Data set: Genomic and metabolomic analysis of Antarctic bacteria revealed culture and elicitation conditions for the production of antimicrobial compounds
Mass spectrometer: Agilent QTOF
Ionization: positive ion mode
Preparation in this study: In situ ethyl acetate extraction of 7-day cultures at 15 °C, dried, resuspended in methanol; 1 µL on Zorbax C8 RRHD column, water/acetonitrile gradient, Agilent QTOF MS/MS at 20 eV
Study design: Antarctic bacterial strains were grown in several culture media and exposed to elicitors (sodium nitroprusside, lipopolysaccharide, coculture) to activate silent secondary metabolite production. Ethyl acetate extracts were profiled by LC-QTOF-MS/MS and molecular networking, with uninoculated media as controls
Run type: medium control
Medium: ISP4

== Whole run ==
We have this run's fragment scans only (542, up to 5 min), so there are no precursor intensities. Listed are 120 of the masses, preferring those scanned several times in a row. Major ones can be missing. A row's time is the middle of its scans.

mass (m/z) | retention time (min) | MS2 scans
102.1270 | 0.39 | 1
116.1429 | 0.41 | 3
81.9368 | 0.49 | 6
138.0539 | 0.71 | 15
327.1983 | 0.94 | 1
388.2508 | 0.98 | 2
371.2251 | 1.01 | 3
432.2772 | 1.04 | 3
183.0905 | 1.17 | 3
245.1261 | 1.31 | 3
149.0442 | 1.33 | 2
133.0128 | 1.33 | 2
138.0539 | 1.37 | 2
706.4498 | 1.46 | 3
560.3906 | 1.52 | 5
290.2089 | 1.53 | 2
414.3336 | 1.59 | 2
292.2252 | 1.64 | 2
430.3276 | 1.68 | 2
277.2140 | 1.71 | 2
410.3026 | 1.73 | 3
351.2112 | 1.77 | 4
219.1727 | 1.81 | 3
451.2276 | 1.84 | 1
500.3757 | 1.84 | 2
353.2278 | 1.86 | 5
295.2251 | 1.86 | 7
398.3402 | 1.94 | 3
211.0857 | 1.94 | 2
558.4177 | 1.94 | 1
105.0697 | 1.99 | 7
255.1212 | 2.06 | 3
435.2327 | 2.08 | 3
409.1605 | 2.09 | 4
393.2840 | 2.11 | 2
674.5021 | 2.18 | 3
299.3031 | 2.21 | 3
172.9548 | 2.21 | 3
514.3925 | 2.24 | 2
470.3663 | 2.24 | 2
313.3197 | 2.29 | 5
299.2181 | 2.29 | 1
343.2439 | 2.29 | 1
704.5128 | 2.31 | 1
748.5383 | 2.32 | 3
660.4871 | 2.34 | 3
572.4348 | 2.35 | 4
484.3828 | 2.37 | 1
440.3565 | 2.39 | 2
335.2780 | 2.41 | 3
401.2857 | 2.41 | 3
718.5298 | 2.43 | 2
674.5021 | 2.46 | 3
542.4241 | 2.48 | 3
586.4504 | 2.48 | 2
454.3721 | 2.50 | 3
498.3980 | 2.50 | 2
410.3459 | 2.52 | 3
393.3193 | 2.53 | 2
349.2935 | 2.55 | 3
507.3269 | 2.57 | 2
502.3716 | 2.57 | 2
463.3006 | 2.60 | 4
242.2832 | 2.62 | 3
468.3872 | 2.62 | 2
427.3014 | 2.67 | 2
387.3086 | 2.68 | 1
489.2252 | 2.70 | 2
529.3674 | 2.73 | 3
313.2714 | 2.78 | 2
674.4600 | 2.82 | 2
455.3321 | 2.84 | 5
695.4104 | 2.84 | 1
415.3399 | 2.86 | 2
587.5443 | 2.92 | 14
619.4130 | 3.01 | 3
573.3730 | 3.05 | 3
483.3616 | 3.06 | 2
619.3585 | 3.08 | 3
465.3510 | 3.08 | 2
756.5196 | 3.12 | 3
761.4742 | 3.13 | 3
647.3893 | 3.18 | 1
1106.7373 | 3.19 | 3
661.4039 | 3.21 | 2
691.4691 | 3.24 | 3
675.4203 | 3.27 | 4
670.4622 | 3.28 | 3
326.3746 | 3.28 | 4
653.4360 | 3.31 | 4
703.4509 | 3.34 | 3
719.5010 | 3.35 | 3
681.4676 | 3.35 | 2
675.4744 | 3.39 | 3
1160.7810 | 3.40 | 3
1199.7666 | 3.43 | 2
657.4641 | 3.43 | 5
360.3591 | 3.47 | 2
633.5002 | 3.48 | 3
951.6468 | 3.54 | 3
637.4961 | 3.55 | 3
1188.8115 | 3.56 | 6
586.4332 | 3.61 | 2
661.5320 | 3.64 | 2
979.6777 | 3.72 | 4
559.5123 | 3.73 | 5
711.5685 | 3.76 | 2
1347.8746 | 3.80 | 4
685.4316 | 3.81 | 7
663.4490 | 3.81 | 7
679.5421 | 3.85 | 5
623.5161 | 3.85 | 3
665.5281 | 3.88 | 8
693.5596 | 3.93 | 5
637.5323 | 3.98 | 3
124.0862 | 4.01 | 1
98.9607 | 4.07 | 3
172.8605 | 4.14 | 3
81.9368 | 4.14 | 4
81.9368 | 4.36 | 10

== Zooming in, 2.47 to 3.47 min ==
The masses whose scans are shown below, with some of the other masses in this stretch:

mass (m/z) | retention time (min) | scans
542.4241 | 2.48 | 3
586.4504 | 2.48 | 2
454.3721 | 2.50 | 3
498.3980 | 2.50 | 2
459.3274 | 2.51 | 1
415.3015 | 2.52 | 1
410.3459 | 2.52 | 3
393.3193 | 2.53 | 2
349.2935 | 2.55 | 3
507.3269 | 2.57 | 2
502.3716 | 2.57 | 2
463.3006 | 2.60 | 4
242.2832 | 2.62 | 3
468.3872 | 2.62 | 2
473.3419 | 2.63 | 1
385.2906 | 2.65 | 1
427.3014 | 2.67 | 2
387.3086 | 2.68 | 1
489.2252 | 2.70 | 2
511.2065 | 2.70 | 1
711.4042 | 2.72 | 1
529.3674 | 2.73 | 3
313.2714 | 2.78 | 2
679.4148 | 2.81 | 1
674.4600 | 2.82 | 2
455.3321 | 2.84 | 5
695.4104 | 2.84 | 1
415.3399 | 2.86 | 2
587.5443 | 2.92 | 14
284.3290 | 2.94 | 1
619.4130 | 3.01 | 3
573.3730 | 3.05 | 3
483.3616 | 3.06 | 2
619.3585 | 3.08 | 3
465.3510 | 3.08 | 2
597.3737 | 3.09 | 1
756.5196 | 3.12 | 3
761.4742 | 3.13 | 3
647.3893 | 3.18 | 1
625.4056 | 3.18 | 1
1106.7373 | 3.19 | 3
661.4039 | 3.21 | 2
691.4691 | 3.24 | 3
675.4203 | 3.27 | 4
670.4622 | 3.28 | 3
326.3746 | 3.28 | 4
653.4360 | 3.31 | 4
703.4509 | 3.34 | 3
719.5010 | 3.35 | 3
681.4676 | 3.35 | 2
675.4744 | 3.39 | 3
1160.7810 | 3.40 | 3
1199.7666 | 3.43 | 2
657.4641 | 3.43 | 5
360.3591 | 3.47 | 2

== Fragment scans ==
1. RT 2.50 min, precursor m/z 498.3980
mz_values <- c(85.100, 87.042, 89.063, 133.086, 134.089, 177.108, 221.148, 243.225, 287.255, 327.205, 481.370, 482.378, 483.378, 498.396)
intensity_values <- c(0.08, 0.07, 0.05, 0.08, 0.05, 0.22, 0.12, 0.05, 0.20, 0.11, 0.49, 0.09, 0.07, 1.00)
Composition C25H56NO8+; not identified further. A better scan would help confirm this.

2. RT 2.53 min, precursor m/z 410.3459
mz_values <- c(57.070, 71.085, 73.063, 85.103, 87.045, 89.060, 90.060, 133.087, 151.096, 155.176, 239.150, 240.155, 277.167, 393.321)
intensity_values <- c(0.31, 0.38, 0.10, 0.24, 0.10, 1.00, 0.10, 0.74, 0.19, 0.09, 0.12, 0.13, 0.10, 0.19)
[M+NH4]+ of C21H44O6; a weak lead is 2-[2-[2-[2-(2-undecoxyethoxy)ethoxy]ethoxy]ethoxy]ethanol, CCCCCCCCCCCOCCOCCOCCOCCOCCO or something close to it. Likely class: Organooxygen compounds.
Assigned peaks:
m/z 57.070 C4H9+
m/z 71.085 C5H11+
m/z 73.063 C4H9O+
m/z 87.045 C4H7O2+
m/z 151.096 C6H15O4+
m/z 239.150 C10H23O6+
m/z 393.321 C21H45O6+ (NH3 lost)

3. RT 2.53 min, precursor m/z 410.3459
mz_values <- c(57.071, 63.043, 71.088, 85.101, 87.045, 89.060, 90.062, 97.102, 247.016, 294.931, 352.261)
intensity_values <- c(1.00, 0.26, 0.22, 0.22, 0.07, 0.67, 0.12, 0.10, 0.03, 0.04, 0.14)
[M+NH4]+ of C21H44O6; a weak lead is 2-[2-[2-[2-(2-undecoxyethoxy)ethoxy]ethoxy]ethoxy]ethanol, CCCCCCCCCCCOCCOCCOCCOCCOCCO or something close to it. Likely class: Organooxygen compounds.
Assigned peaks:
m/z 57.071 C4H9+
m/z 63.043 C2H7O2+
m/z 85.101 C6H13+
m/z 87.045 C4H7O2+
m/z 97.102 C7H13+

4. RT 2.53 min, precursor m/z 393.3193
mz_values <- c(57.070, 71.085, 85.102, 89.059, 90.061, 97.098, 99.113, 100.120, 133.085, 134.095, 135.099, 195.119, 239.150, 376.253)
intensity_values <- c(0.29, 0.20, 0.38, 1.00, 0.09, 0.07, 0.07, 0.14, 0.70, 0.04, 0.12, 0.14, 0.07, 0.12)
Elutes with scan 2, and the two masses fit one molecule, C21H44O6, as [M+NH4]+ there and [M+H]+ here. [M+H]+ of C21H44O6; a weak lead is 2-[2-[2-[2-(2-undecoxyethoxy)ethoxy]ethoxy]ethoxy]ethanol, CCCCCCCCCCCOCCOCCOCCOCCOCCO or something close to it. Likely class: Organooxygen compounds.
Assigned peaks:
m/z 57.070 C4H9+
m/z 71.085 C5H11+
m/z 85.102 C6H13+
m/z 239.150 C10H23O6+

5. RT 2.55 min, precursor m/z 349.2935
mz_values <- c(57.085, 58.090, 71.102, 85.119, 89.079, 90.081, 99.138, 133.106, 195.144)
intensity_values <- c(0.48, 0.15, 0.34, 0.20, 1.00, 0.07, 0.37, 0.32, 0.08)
Tentative composition C19H41O5+. A better scan would help confirm this. Much of the strong signal is not assigned to this ion.

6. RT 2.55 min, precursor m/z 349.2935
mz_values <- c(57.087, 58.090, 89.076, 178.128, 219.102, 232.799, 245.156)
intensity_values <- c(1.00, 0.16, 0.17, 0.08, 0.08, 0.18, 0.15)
Tentative composition C19H41O5+. A better scan would help confirm this. Much of the strong signal is not assigned to this ion.

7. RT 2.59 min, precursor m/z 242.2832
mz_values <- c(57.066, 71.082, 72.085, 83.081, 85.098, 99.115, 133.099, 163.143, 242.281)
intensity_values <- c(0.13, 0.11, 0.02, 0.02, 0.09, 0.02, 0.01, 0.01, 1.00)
Composition C16H36N+; not identified further. A better scan would help confirm this.

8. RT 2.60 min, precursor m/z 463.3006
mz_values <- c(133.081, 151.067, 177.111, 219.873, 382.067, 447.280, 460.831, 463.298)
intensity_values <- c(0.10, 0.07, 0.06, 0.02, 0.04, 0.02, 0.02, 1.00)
Tentative composition C25H44NaO6+. A better scan would help confirm this.

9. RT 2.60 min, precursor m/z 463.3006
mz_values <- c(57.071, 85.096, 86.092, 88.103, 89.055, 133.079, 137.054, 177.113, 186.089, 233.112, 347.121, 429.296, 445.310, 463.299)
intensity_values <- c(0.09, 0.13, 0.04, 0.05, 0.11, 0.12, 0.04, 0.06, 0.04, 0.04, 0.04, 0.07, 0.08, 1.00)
Tentative composition C25H44NaO6+. A better scan would help confirm this.

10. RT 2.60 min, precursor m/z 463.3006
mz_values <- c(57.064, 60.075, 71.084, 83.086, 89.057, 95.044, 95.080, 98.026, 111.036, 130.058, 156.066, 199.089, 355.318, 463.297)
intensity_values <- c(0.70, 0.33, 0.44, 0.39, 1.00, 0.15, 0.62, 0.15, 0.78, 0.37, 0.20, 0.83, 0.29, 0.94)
Tentative composition C25H44NaO6+. A better scan would help confirm this. Much of the strong signal is not assigned to this ion.

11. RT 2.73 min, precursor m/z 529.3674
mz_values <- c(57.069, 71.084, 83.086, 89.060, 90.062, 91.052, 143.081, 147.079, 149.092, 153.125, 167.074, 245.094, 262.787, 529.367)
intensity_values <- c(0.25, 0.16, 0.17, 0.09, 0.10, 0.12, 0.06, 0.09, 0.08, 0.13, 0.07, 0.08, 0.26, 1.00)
Tentative composition C29H53O8+. This ion alone may not settle the call.

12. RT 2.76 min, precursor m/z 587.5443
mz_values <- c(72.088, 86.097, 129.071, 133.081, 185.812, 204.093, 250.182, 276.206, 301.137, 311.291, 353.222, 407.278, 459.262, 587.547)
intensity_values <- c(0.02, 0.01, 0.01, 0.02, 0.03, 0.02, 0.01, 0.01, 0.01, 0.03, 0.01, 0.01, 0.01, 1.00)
Composition C36H72N2NaO2+; not identified further. This ion alone may not settle the call.

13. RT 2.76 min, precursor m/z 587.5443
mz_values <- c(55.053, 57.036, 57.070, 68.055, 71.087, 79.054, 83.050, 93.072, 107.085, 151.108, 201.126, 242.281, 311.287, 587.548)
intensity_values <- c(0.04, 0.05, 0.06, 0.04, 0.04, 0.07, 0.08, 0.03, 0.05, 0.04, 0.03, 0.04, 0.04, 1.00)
[M+Na]+ of C36H72N2O2; a weak lead is N-[2-(hexadecanoylamino)ethyl]octadecanamide, CCCCCCCCCCCCCCCCCC(=O)NCCNC(=O)CCCCCCCCCCCCCCC or something close to it. This ion alone may not settle the call.
Assigned peaks:
m/z 55.053 C4H7+
m/z 57.070 C4H9+
m/z 79.054 C6H7+
m/z 83.050 C5H7O+
m/z 107.085 C8H11+
m/z 151.108 C8H16NaO+
m/z 587.548 C36H72N2NaO2+ (precursor)

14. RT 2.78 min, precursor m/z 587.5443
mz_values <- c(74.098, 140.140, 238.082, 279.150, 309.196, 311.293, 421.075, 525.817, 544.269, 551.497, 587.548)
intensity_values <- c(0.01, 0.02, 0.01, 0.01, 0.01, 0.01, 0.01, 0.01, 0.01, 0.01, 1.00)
Composition C36H72N2NaO2+; not identified further. This ion alone may not settle the call.

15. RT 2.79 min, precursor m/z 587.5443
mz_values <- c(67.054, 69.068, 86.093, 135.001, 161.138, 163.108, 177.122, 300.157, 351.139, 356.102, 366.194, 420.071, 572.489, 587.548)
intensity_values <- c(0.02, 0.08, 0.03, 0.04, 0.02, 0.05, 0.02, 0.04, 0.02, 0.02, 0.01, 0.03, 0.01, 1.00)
Composition C36H72N2NaO2+; not identified further. This ion alone may not settle the call.

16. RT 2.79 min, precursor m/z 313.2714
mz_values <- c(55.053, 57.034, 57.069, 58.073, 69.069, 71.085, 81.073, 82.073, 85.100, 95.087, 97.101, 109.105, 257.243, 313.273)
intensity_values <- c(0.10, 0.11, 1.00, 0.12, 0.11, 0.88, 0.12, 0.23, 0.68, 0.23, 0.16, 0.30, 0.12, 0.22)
Probably MG 16:0, C19H38O4, as [M+H-H2O]+.
Assigned peaks:
m/z 55.053 C4H7+
m/z 57.034 C3H5O+
m/z 57.069 C4H9+
m/z 69.069 C5H9+
m/z 71.085 C5H11+
m/z 85.100 C6H13+
m/z 95.087 C7H11+
m/z 97.101 C7H13+
m/z 313.273 C19H37O3+ (precursor)

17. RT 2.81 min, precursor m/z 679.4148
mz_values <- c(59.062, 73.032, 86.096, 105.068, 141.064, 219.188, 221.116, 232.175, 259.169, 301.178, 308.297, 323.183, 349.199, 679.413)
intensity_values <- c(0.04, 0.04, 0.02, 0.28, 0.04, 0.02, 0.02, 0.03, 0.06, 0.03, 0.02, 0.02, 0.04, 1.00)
Tentatively CC(C)(C)c1cc(CCC(=O)OCC(CO)(CO)COC(=O)CCc2cc(C(C)(C)C)c(O)c(C(C)(C)C)c2)cc(C(C)(C)C)c1O (C39H60O8, [M+Na]+). Likely class: Benzene and substituted derivatives. This ion alone may not settle the call.
Assigned peaks:
m/z 259.169 C17H23O2+
m/z 679.413 C39H60NaO8+ (precursor)

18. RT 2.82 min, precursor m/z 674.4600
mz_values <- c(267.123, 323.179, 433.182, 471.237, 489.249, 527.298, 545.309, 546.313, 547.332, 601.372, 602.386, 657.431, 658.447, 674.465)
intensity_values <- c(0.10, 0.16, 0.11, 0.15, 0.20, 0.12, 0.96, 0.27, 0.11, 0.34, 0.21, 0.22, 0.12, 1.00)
Elutes with scan 17, and the two masses fit one molecule, C39H60O8, as [M+Na]+ there and [M+NH4]+ here. Tentatively CC(C)(C)c1cc(CCC(=O)OCC(CO)(CO)COC(=O)CCc2cc(C(C)(C)C)c(O)c(C(C)(C)C)c2)cc(C(C)(C)C)c1O (C39H60O8, [M+NH4]+). Likely class: Benzene and substituted derivatives. A better scan would help confirm this.
Possible structures for C39H60O8 [M+NH4]+ (probability):
68% CC(C)(C)c1cc(CCC(=O)OCC(CO)(CO)COC(=O)CCc2cc(C(C)(C)C)c(O)c(C(C)(C)C)c2)cc(C(C)(C)C)c1O
32% none of these
Assigned peaks:
m/z 267.123 C14H19O5+
m/z 323.179 C25H23+
m/z 433.182 C23H29O8+
m/z 489.249 C27H37O8+
m/z 545.309 C31H45O8+
m/z 601.372 C35H53O8+ (C4H11N lost)
m/z 657.431 C39H61O8+ (NH3 lost)
m/z 674.465 C39H64NO8+ (precursor)

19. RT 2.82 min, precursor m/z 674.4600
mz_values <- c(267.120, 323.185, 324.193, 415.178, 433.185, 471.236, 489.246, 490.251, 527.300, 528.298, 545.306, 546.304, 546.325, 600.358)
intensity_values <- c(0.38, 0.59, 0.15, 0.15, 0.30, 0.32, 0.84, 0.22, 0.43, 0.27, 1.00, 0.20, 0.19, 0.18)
Comes out with scan 17, and the two masses fit one molecule, C39H60O8, as [M+Na]+ there and [M+NH4]+ here. Likely CC(C)(C)c1cc(CCC(=O)OCC(CO)(CO)COC(=O)CCc2cc(C(C)(C)C)c(O)c(C(C)(C)C)c2)cc(C(C)(C)C)c1O (C39H60O8, [M+NH4]+).
Possible structures for C39H60O8 [M+NH4]+ (probability):
71% CC(C)(C)c1cc(CCC(=O)OCC(CO)(CO)COC(=O)CCc2cc(C(C)(C)C)c(O)c(C(C)(C)C)c2)cc(C(C)(C)C)c1O
29% none of these
Assigned peaks:
m/z 267.120 C14H19O5+
m/z 323.185 C18H27O5+
m/z 324.193 C21H26NO2+
m/z 433.185 C23H29O8+
m/z 489.246 C27H37O8+
m/z 545.306 C31H45O8+
m/z 546.304 C30H44NO8+

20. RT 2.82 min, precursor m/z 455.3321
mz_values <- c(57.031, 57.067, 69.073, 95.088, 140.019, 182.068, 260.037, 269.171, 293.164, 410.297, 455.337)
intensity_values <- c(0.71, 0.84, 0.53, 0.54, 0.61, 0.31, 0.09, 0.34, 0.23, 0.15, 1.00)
Tentative composition C24H48NaO6+. A better scan would help confirm this. Much of the strong signal is not assigned to this ion.

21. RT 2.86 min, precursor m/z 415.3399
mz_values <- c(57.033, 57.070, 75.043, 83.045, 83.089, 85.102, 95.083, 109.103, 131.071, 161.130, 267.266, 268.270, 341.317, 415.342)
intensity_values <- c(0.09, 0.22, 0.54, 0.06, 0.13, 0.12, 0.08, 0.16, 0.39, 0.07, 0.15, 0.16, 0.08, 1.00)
C24H47O5+; most likely C24H46O5 as [M+H]+. No structure assigned. Likely class: Glycerolipids. A better scan would help confirm this.
Assigned peaks:
m/z 57.033 C3H5O+
m/z 57.070 C4H9+
m/z 75.043 C3H7O2+
m/z 85.102 C6H13+
m/z 131.071 C6H11O3+
m/z 267.266 C18H35O+
m/z 415.342 C24H47O5+ (precursor)

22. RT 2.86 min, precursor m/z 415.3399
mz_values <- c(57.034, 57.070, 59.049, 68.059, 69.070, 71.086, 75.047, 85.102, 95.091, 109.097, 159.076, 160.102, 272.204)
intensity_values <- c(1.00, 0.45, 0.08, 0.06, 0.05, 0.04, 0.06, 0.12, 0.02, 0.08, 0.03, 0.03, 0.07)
C24H47O5+; most likely C24H46O5 as [M+H]+. No structure assigned. A better scan would help confirm this.
Assigned peaks:
m/z 57.034 C3H5O+
m/z 57.070 C4H9+
m/z 59.049 C3H7O+
m/z 69.070 C5H9+
m/z 85.102 C6H13+

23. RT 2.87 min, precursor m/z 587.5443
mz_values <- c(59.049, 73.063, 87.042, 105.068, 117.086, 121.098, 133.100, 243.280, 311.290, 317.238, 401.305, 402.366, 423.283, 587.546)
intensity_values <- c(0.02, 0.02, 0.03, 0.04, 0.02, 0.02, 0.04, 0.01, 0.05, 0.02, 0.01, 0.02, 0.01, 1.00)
[M+Na]+ of C36H72N2O2; a weak lead is N-[2-(hexadecanoylamino)ethyl]octadecanamide, CCCCCCCCCCCCCCCCCC(=O)NCCNC(=O)CCCCCCCCCCCCCCC or something close to it. This ion alone may not settle the call.
Assigned peaks:
m/z 59.049 C3H7O+
m/z 73.063 C4H9O+
m/z 87.042 C4H7O2+
m/z 133.100 C10H13+
m/z 243.280 C15H35N2+
m/z 311.290 C20H39O2+
m/z 402.366 C25H49NNaO+
m/z 587.546 C36H72N2NaO2+ (precursor)

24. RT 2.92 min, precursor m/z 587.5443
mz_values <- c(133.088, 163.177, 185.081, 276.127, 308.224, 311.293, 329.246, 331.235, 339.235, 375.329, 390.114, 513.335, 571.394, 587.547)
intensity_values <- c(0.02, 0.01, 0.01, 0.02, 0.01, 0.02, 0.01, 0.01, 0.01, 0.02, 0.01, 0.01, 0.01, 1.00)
Tentative composition C36H72N2NaO2+. This ion alone may not settle the call.

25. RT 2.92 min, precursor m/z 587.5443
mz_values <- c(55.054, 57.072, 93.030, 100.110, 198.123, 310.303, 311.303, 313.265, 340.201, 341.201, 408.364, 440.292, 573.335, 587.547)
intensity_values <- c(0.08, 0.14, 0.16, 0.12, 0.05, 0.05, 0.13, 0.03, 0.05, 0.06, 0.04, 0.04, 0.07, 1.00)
Tentative composition C36H72N2NaO2+. This ion alone may not settle the call.

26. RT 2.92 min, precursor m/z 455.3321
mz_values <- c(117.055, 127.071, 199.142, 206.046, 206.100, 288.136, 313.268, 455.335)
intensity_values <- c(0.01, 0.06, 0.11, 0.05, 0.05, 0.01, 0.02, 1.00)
Tentative composition C24H48NaO6+. A better scan would help confirm this.

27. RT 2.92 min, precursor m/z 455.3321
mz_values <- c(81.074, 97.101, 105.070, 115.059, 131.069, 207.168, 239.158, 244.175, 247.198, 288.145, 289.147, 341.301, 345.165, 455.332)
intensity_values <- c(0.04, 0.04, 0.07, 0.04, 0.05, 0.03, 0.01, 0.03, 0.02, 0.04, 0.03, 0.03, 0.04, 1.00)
Tentative composition C24H48NaO6+. A better scan would help confirm this.

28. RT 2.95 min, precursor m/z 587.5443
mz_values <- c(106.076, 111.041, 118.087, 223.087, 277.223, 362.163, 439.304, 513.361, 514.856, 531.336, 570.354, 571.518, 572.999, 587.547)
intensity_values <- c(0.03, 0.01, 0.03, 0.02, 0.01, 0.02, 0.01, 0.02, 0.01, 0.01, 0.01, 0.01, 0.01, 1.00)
Composition C36H72N2NaO2+; not identified further. This ion alone may not settle the call.

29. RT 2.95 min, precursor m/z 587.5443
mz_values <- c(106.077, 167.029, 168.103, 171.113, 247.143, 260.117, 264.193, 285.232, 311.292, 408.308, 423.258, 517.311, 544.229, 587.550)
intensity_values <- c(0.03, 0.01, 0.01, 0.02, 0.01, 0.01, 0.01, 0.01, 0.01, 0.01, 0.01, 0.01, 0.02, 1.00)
Tentative composition C36H72N2NaO2+. This ion alone may not settle the call.

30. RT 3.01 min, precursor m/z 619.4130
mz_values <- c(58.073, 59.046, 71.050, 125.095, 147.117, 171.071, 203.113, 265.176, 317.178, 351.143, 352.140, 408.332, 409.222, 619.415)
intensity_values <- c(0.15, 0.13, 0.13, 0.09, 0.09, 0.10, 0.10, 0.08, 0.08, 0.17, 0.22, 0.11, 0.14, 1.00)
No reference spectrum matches. Formula: undetermined. By mass alone: 71.050 C4H7O+.

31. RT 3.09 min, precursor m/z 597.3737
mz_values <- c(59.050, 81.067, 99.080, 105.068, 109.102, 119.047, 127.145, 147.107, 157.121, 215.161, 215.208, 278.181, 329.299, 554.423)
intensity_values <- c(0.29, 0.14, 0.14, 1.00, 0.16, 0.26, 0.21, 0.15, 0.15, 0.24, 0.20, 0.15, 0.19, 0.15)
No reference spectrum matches. Formula: undetermined. By mass alone: 109.102 C8H13+, 59.050 C3H7O+.

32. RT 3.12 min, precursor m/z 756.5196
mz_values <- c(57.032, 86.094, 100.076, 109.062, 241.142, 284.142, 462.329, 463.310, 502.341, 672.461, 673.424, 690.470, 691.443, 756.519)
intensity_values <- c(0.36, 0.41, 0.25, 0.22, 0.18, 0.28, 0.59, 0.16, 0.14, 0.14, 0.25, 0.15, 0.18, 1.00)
Tentative composition C41H75NO9P+. A better scan would help confirm this.
Assigned peaks:
m/z 57.032 C3H5O+
m/z 100.076 C5H10NO+
m/z 241.142 C13H21O4+
m/z 462.329 C24H49NO5P+
m/z 672.461 C36H67NO8P+ (C5H8O lost)
m/z 690.470 C36H69NO9P+ (C5H6 lost)
m/z 756.519 C41H75NO9P+ (precursor)

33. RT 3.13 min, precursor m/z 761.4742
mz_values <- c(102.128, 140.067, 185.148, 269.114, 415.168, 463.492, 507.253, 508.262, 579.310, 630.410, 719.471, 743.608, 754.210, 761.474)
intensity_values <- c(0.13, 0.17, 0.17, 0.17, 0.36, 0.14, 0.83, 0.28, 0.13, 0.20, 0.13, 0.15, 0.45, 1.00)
Tentative composition C41H70NaO11+. This ion alone may not settle the call.

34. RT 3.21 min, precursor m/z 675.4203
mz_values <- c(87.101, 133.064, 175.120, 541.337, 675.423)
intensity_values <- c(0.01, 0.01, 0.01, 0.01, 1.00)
C40H60NaO7+; most likely C40H60O7 as [M+Na]+. No structure assigned. A better scan would help confirm this.
Assigned peaks:
m/z 133.064 C9H9O+
m/z 675.423 C40H60NaO7+ (precursor)

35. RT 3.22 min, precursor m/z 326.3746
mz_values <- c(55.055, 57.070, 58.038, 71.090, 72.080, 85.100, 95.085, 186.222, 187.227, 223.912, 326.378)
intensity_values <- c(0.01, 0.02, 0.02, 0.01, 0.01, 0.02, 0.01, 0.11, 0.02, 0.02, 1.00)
[M]+ of C22H48N; a weak lead is Didecyl-dimethylammonium, CCCCCCCCCC[N+](C)(C)CCCCCCCCCC or something close to it. A better scan would help confirm this.
Assigned peaks:
m/z 55.055 C4H7+
m/z 57.070 C4H9+
m/z 72.080 C4H10N+
m/z 85.100 C6H13+
m/z 186.222 C12H28N+
m/z 326.378 C22H48N+ (precursor)

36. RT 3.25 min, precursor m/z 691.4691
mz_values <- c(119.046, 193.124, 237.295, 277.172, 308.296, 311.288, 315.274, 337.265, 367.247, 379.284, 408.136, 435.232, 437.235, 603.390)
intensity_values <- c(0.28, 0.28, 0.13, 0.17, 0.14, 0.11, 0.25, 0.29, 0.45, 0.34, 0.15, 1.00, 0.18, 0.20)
Tentative composition C40H65O9+. What was isolated is the M+2 isotope of that ion.

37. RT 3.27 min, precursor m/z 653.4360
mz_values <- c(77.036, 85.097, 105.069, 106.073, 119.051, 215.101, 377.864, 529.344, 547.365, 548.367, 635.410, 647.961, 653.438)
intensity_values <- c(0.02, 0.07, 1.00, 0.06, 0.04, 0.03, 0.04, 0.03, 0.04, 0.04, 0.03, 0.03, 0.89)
Comes out with scan 34, and the two masses fit one molecule, C40H60O7, as [M+Na]+ there and [M+H]+ here. So this ion is probably C40H61O7+.
Assigned peaks:
m/z 105.069 C8H9+
m/z 547.365 C32H51O7+
m/z 653.438 C40H61O7+ (precursor)

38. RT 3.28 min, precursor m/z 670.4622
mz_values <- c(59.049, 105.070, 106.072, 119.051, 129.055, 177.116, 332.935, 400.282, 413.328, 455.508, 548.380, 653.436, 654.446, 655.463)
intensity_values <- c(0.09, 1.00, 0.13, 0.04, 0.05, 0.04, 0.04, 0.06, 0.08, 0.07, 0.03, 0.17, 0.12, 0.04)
Appears at about the same time as scan 34, and the two masses fit one molecule, C40H60O7, as [M+Na]+ there and [M+NH4]+ here. The ion is then C40H64NO7+.
Possible structures for C40H60O7 [M+NH4]+ (probability):
48% CCCCCCCCCCCCCCCCCC(=O)OCC(O)C1OC(c2ccc(C)cc2)OC2COC(c3ccc(C)cc3)OC21
52% none of these
Assigned peaks:
m/z 59.049 C3H7O+
m/z 105.070 C8H9+
m/z 129.055 C6H9O3+
m/z 400.282 C25H38NO3+
m/z 653.436 C40H61O7+ (NH3 lost)

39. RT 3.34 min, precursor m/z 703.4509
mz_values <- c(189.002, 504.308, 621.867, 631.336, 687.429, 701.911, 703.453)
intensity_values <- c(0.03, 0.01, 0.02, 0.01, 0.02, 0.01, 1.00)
Tentative composition C42H64NaO7+. A better scan would help confirm this.

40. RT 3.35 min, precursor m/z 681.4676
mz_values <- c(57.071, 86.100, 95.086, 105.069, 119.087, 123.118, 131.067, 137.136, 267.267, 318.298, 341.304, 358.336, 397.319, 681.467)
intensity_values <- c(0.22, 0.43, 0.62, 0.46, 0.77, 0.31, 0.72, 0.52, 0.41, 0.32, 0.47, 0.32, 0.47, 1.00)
Tentative composition C35H70O10P+.
Assigned peaks:
m/z 95.086 C7H11+
m/z 105.069 C8H9+
m/z 119.087 C9H11+
m/z 123.118 C9H15+
m/z 267.267 C18H35O+
m/z 341.304 C21H41O3+
m/z 681.467 C35H70O10P+ (precursor)

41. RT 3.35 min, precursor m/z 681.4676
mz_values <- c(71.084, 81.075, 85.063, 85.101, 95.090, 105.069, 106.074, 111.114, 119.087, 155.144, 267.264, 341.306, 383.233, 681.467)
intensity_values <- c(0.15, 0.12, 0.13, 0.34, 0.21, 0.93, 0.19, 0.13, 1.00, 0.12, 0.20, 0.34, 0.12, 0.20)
Tentative composition C35H70O10P+. A better scan would help confirm this.

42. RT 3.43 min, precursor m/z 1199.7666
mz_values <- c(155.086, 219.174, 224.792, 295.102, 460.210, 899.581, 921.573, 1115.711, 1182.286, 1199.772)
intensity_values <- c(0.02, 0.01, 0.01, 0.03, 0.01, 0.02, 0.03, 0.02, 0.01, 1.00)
Tentatively Antioxidant 1010, CC(C)(C)c1cc(CCC(=O)OCC(COC(=O)CCc2cc(C(C)(C)C)c(O)c(C(C)(C)C)c2)(COC(=O)CCc2cc(C(C)(C)C)c(O)c(C(C)(C)C)c2)COC(=O)CCc2cc(C(C)(C)C)c(O)c(C(C)(C)C)c2)cc(C(C)(C)C)c1O (C73H108O12, [M+Na]+). A better scan would help confirm this.
Possible structures for C73H108O12 [M+Na]+ (probability):
59% Antioxidant 1010, CC(C)(C)c1cc(CCC(=O)OCC(COC(=O)CCc2cc(C(C)(C)C)c(O)c(C(C)(C)C)c2)(COC(=O)CCc2cc(C(C)(C)C)c(O)c(C(C)(C)C)c2)COC(=O)CCc2cc(C(C)(C)C)c(O)c(C(C)(C)C)c2)cc(C(C)(C)C)c1O
41% none of these
Assigned peaks:
m/z 155.086 C12H11+
m/z 219.174 C15H23O+
m/z 295.102 C11H19O9+
m/z 1199.772 C73H108NaO12+ (precursor)

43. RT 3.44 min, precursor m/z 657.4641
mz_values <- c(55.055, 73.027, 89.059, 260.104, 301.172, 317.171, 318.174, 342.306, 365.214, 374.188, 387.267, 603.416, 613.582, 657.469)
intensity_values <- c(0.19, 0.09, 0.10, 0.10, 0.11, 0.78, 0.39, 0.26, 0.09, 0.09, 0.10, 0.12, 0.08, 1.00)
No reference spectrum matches. Formula: undetermined. By mass alone: 89.059 C4H9O2+, 73.027 C3H5O2+, 55.055 C4H7+.

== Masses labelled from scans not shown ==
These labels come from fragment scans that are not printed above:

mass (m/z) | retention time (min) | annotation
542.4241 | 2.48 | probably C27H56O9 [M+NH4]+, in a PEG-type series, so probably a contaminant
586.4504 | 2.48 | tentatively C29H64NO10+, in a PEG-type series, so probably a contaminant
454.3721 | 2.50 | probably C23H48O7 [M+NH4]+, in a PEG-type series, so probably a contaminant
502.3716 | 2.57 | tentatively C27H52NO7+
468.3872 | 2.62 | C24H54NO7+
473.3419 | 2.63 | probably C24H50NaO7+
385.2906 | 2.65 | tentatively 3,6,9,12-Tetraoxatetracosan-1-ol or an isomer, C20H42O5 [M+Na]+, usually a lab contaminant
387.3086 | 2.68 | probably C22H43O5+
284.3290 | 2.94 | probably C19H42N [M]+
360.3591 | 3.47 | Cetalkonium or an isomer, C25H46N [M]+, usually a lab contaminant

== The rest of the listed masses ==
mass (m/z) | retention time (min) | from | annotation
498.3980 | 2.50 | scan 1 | probably C25H56NO8+, in a PEG-type series, so probably a contaminant
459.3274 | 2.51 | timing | probably [M+Na]+ of the molecule that gives 454.3721 (C23H48O7), in a PEG-type series, so probably a contaminant
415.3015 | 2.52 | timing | probably [M+Na]+ of the molecule that gives 393.3193 (C21H44O6), usually a lab contaminant
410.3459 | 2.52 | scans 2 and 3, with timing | probably [M+NH4]+ of the molecule that gives 393.3193 (C21H44O6), usually a lab contaminant
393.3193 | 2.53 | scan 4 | tentatively 2-[2-[2-[2-(2-undecoxyethoxy)ethoxy]ethoxy]ethoxy]ethanol or an isomer, C21H44O6 [M+H]+, usually a lab contaminant
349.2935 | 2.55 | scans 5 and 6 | tentatively C19H41O5+ (the spectrum may be mixed)
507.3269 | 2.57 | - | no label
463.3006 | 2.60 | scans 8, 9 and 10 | tentatively C25H44NaO6+
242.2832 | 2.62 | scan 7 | probably C16H36N+
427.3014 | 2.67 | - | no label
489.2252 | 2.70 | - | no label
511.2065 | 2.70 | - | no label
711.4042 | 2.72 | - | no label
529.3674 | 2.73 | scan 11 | tentatively C29H53O8+
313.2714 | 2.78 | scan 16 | likely MG 16:0, C19H38O4 [M+H-H2O]+
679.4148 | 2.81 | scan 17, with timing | probably [M+Na]+ of the molecule that gives 674.4600 (C39H60O8), usually a lab contaminant
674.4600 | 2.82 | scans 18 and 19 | likely CC(C)(C)c1cc(CCC(=O)OCC(CO)(CO)COC(=O)CCc2cc(C(C)(C)C)c(O)c(C(C)(C)C)c2)cc(C(C)(C)C)c1O, C39H60O8 [M+NH4]+, usually a lab contaminant
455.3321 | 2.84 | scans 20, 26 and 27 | tentatively C24H48NaO6+ (the spectrum may be mixed)
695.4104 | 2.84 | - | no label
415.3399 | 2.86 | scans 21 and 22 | probably C24H46O5 [M+H]+
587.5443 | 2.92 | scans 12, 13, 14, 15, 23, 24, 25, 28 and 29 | tentatively N-[2-(hexadecanoylamino)ethyl]octadecanamide or an isomer, C36H72N2O2 [M+Na]+, usually a lab contaminant
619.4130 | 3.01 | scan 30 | no label
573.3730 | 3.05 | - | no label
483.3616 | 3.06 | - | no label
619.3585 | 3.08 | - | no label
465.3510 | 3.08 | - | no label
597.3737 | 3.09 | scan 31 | no label
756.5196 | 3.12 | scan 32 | tentatively C41H75NO9P+
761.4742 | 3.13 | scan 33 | tentatively C41H70NaO11+
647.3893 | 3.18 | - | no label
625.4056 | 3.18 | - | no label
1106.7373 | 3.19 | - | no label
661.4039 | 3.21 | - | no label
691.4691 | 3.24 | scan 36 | perhaps an isotope peak of C40H65O9+
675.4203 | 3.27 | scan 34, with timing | probably [M+Na]+ of the molecule that gives 670.4622 (C40H60O7)
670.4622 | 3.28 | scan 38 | probably C40H60O7 [M+NH4]+
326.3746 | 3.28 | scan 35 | tentatively Didecyl-dimethylammonium or an isomer, C22H48N [M]+, usually a lab contaminant
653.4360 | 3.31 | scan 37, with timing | probably [M+H]+ of the molecule that gives 670.4622 (C40H60O7)
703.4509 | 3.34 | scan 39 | tentatively C42H64NaO7+
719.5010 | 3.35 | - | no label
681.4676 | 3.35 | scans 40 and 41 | tentatively C35H70O10P+
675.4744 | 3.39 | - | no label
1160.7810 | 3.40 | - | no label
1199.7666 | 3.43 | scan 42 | tentatively Antioxidant 1010, C73H108O12 [M+Na]+, usually a lab contaminant
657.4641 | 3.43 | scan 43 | no label

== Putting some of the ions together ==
- At 2.50 min, 2 masses probably come from one molecule, C23H48O7, in a PEG-type series, so probably a contaminant: 454.3721 [M+NH4]+ and 459.3274 [M+Na]+.
- At 2.53 min, 3 masses probably come from one molecule, tentatively 2-[2-[2-[2-(2-undecoxyethoxy)ethoxy]ethoxy]ethoxy]ethanol or an isomer (C21H44O6), usually a lab contaminant: 393.3193 [M+H]+, 415.3015 [M+Na]+ and 410.3459 [M+NH4]+.
- At 2.82 min, 2 masses probably come from one molecule, likely CC(C)(C)c1cc(CCC(=O)OCC(CO)(CO)COC(=O)CCc2cc(C(C)(C)C)c(O)c(C(C)(C)C)c2)cc(C(C)(C)C)c1O (C39H60O8), usually a lab contaminant: 674.4600 [M+NH4]+ and 679.4148 [M+Na]+.
- At 3.28 min, 3 masses probably come from one molecule, C40H60O7: 670.4622 [M+NH4]+, 653.4360 [M+H]+ and 675.4203 [M+Na]+.